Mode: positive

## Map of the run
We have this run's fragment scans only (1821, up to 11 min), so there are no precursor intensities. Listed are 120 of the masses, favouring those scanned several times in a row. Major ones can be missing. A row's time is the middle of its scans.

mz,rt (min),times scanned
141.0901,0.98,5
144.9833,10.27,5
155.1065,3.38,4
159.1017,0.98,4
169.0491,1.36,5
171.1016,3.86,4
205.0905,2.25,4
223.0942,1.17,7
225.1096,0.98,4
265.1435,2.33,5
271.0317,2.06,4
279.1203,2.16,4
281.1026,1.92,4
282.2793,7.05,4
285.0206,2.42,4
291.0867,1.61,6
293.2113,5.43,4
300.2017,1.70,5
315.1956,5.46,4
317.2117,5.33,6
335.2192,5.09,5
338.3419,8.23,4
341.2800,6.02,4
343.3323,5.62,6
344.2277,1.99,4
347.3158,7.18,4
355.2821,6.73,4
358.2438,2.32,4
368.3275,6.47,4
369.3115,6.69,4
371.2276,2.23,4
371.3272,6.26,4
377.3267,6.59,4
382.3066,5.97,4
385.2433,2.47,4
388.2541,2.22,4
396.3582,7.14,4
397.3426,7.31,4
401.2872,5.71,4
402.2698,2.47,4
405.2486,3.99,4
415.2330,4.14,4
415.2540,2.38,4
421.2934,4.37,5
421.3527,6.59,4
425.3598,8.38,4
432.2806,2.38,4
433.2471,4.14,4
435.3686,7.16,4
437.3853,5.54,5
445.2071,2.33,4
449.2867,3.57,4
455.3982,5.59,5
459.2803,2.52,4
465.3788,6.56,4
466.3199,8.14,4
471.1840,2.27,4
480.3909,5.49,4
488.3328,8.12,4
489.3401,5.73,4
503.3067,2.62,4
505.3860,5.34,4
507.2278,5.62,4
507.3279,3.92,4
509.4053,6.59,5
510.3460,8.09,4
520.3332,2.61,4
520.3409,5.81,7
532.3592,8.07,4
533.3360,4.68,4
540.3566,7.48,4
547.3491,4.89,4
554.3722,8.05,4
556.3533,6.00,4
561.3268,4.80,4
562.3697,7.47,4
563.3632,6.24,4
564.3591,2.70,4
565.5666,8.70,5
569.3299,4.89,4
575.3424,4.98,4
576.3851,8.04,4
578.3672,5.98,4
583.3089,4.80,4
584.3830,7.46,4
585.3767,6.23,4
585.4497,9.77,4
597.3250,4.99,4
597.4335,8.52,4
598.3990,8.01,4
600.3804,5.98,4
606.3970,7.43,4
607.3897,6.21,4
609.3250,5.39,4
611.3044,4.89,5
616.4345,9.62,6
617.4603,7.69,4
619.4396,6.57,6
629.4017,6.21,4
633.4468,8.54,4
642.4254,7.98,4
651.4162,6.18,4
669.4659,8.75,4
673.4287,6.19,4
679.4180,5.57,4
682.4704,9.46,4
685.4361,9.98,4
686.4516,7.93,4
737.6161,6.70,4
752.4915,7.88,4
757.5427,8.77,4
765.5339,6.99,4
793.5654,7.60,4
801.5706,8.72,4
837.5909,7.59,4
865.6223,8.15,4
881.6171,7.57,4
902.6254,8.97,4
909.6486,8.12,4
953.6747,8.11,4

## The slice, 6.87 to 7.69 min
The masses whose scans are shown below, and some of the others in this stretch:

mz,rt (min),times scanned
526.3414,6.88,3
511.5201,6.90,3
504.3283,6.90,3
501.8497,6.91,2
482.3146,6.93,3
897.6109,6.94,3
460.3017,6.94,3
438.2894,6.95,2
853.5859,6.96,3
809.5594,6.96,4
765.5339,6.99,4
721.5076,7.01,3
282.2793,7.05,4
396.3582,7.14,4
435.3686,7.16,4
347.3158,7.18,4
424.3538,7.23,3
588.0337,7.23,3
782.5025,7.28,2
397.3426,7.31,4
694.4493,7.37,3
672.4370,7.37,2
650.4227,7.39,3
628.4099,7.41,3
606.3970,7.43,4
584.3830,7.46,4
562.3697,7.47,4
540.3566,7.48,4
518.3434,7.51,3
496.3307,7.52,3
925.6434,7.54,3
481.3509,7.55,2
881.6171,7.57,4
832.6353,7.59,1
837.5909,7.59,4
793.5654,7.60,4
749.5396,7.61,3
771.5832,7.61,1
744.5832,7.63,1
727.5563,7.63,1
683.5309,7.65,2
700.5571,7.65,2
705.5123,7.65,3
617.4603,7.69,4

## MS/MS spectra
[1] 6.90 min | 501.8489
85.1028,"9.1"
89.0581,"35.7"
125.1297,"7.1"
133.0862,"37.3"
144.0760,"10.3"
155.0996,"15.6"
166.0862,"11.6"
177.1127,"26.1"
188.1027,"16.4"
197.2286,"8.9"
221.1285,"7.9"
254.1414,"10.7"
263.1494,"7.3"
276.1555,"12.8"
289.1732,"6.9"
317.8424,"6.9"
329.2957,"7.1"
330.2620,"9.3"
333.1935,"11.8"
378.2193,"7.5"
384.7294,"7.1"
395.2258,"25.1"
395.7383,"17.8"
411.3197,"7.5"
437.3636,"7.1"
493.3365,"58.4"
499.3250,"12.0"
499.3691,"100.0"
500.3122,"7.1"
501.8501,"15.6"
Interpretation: Fragments with one fitting formula: 144.0760 C5H10N3O2+.

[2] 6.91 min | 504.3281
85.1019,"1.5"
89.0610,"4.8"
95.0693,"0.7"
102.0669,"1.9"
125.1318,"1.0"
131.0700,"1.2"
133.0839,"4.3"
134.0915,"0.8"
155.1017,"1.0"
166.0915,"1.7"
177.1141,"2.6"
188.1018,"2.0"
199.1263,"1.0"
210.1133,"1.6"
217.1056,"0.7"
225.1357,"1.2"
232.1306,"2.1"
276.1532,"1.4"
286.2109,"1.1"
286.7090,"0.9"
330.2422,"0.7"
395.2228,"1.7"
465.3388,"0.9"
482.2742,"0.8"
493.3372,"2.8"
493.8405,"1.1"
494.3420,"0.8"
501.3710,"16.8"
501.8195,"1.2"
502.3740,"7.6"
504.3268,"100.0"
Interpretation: Fragments with one fitting formula: 131.0700 C6H11O3+, 125.1318 C9H17+.

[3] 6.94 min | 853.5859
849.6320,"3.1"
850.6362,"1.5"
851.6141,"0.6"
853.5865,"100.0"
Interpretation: Ion formula probably C42H86NaO15+. This ion alone may not settle the call.

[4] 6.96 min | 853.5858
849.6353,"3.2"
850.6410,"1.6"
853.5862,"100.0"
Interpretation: Ion formula probably C42H86NaO15+. This ion alone may not settle the call.

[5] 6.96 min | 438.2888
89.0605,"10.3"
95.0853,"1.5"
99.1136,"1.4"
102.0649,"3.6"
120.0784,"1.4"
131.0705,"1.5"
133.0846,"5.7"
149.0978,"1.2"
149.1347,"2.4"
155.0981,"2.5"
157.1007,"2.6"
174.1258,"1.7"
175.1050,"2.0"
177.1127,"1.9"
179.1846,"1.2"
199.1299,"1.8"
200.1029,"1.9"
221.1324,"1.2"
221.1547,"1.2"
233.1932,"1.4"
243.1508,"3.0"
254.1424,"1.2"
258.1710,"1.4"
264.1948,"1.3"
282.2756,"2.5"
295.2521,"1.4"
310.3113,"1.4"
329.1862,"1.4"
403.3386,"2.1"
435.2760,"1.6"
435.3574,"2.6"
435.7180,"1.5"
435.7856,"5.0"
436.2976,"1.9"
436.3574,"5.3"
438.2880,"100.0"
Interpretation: Fragments with one fitting formula: 157.1007 C12H13+, 131.0705 C6H11O3+, 95.0853 C7H11+.

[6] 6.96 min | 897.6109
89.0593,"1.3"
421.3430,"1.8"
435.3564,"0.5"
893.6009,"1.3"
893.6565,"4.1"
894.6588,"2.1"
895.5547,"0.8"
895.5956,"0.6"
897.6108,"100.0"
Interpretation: Ion formula probably C44H90NaO16+. This ion alone may not settle the call.

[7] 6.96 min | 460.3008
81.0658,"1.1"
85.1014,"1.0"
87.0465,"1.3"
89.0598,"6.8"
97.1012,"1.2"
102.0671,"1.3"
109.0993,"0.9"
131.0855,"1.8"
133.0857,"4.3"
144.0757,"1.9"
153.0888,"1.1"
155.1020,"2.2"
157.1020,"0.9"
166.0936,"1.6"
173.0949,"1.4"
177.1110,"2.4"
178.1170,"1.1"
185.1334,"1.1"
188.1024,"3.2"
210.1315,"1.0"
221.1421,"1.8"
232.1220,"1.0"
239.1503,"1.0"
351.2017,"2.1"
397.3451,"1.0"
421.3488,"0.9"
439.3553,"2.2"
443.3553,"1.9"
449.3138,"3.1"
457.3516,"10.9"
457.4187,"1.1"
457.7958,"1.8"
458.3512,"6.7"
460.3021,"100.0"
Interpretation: Fragments with one fitting formula: 131.0855 C10H11+, 97.1012 C7H13+, 89.0598 C4H9O2+, 85.1014 C6H13+. Commonly read as 89.0598 (polyethylene glycol unit), though other structures fit.

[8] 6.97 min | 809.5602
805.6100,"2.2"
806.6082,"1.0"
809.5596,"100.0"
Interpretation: Ion formula probably C40H82NaO14+. This ion alone may not settle the call.

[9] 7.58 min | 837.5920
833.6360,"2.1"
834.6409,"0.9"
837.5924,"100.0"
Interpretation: Ion formula probably C42H86NaO14+. This ion alone may not settle the call.

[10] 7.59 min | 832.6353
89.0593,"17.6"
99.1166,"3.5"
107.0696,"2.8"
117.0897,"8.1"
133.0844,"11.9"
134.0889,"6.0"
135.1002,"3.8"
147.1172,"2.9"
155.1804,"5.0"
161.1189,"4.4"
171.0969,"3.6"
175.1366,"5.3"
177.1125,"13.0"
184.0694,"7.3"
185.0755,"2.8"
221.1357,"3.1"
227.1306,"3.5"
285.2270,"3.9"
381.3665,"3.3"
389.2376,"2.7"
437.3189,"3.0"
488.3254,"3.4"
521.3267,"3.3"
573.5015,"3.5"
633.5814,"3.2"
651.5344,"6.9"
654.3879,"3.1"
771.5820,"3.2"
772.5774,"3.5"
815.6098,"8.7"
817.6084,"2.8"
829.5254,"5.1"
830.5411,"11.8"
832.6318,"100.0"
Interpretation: Precursor loses NH3 to 815.6098. Fragments with one fitting formula: 147.1172 C11H15+, 107.0696 C4H11O3+, 99.1166 C7H15+, 89.0593 C4H9O2+. Commonly read as 89.0593 (polyethylene glycol unit), though other structures fit.

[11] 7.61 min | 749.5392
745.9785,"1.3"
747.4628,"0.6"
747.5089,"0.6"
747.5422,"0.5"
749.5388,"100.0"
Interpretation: Ion formula probably C38H78NaO12+. This ion alone may not settle the call.

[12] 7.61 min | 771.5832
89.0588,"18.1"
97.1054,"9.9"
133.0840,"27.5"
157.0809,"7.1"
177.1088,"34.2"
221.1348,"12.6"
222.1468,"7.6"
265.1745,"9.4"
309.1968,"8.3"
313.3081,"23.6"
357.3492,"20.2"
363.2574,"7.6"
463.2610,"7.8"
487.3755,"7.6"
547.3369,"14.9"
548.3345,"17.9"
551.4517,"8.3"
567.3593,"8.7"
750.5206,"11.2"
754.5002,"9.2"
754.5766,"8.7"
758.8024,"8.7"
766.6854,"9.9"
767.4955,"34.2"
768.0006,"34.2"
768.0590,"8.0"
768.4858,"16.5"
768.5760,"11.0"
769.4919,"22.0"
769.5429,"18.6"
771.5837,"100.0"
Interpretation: Ion formula probably C40H83O13+.

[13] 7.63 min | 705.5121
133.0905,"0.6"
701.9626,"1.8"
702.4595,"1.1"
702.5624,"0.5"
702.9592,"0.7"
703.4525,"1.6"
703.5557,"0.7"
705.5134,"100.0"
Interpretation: Ion formula probably C36H74NaO11+. This ion alone may not settle the call.

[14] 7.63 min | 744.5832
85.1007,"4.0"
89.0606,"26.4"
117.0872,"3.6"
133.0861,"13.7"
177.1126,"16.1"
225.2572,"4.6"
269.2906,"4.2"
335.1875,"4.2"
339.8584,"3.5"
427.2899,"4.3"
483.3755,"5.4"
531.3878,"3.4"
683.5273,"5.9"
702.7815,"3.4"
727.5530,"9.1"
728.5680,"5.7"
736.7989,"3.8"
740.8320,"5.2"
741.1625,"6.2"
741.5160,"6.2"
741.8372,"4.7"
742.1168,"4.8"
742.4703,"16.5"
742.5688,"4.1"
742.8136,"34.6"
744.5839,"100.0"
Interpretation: Ion formula probably C38H82NO12+.

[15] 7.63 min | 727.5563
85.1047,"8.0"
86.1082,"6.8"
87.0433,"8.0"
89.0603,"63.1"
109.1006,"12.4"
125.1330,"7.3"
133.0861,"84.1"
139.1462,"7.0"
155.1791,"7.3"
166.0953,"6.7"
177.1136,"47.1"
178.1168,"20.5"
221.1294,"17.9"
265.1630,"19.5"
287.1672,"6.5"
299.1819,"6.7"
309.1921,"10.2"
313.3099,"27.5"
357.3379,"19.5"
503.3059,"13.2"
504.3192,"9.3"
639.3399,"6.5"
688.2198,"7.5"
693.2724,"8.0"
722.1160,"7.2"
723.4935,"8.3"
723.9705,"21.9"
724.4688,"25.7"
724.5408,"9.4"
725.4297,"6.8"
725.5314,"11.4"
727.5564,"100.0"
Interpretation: Ion C38H79O12+, likely [M+H]+ of C38H78O12; structure open. A better scan would help confirm this. Estimated probability 0.71.
Possible structures for C38H78O12 [M+H]+ (probability):
  CCCCCCCCCCCCCCCCOCCOCCOCCOCCOCCOCCOCCOCCOCCOCCOCCO, p=0.24
  not listed, p=0.76
Assigned peaks:
  727.5564 C38H79O12+ precursor
  503.3059 C22H47O12+
  313.3099 C20H41O2+
  265.1630 C12H25O6+
  155.1791 C11H23+
  125.1330 C9H17+
  109.1006 C8H13+
  89.0603 C4H9O2+
  87.0433 C4H7O2+

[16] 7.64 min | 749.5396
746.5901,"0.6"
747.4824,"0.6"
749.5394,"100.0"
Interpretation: Elutes with scan 15, and together they fit one molecule, C38H78O12, as [M+H]+ there and [M+Na]+ here. That would make the ion C38H78NaO12+.

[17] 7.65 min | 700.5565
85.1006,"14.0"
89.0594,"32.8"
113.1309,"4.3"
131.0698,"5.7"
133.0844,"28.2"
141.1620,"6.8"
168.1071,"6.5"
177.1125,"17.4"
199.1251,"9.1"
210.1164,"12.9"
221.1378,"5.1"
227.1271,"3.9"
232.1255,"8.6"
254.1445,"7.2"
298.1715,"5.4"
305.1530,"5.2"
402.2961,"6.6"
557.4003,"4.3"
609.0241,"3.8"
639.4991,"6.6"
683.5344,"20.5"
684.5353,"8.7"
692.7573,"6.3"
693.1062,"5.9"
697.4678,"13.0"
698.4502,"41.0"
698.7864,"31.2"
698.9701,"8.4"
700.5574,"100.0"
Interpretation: Ion formula probably C36H78NO11+. A better scan would help confirm this.

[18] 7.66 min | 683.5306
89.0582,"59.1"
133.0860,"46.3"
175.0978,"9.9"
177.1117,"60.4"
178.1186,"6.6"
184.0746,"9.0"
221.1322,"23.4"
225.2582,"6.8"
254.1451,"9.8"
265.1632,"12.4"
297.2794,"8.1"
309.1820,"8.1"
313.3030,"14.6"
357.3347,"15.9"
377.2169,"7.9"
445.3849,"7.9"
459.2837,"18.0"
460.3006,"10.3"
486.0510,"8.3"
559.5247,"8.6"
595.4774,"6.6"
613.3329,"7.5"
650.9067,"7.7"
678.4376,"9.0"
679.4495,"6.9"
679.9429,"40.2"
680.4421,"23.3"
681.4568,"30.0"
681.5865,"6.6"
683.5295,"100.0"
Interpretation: Ion formula probably C36H75O11+. A better scan would help confirm this.

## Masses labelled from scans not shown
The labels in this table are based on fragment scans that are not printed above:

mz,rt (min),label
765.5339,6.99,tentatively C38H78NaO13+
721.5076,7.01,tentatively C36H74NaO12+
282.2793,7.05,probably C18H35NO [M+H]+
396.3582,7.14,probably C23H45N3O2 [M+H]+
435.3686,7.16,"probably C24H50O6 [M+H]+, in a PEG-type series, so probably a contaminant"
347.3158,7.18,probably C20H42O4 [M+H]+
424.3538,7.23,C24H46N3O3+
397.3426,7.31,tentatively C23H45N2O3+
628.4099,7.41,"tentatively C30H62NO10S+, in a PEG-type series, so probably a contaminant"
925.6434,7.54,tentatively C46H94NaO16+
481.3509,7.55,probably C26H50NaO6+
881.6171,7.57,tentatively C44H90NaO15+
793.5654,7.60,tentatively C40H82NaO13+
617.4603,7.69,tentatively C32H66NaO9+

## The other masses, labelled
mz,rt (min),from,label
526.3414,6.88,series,"probably a PEG-type polymer or detergent, in a series 44.026 Da apart in neutral mass"
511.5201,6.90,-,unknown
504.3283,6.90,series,"probably a PEG-type polymer or detergent, in a series 44.026 Da apart in neutral mass"
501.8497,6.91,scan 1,unknown
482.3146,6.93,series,"probably a PEG-type polymer or detergent, in a series 44.026 Da apart in neutral mass"
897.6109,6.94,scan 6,tentatively C44H90NaO16+
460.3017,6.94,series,"probably a PEG-type polymer or detergent, in a series 44.026 Da apart in neutral mass"
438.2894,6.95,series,"probably a PEG-type polymer or detergent, in a series 44.026 Da apart in neutral mass"
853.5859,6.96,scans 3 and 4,tentatively C42H86NaO15+
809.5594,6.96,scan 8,tentatively C40H82NaO14+
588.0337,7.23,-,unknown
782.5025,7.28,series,"probably a PEG-type polymer or detergent, in a series 44.026 Da apart in neutral mass"
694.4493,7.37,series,"probably a PEG-type polymer or detergent, in a series 44.026 Da apart in neutral mass"
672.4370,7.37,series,"probably a PEG-type polymer or detergent, in a series 44.026 Da apart in neutral mass"
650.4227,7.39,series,"probably a PEG-type polymer or detergent, in a series 44.026 Da apart in neutral mass"
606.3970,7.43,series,"probably a PEG-type polymer or detergent, in a series 44.026 Da apart in neutral mass"
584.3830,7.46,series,"probably a PEG-type polymer or detergent, in a series 44.026 Da apart in neutral mass"
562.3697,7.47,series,"probably a PEG-type polymer or detergent, in a series 44.026 Da apart in neutral mass"
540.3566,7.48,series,"probably a PEG-type polymer or detergent, in a series 44.026 Da apart in neutral mass"
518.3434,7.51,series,"probably a PEG-type polymer or detergent, in a series 44.026 Da apart in neutral mass"
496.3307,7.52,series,"probably a PEG-type polymer or detergent, in a series 44.026 Da apart in neutral mass"
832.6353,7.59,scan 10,unknown
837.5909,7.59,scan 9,tentatively C42H86NaO14+
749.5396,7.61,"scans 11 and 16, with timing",probably [M+Na]+ of the molecule that gives 727.5563 (C38H78O12)
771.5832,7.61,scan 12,tentatively C40H83O13+
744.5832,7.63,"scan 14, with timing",probably [M+NH4]+ of the molecule that gives 727.5563 (C38H78O12)
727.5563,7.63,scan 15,probably C38H78O12 [M+H]+
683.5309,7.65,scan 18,tentatively C36H75O11+
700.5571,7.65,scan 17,tentatively C36H78NO11+
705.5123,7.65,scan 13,tentatively C36H74NaO11+

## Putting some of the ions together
- At 7.63 min, 3 masses probably come from one molecule, C38H78O12: 727.5563 [M+H]+, 749.5396 [M+Na]+ and 744.5832 [M+NH4]+.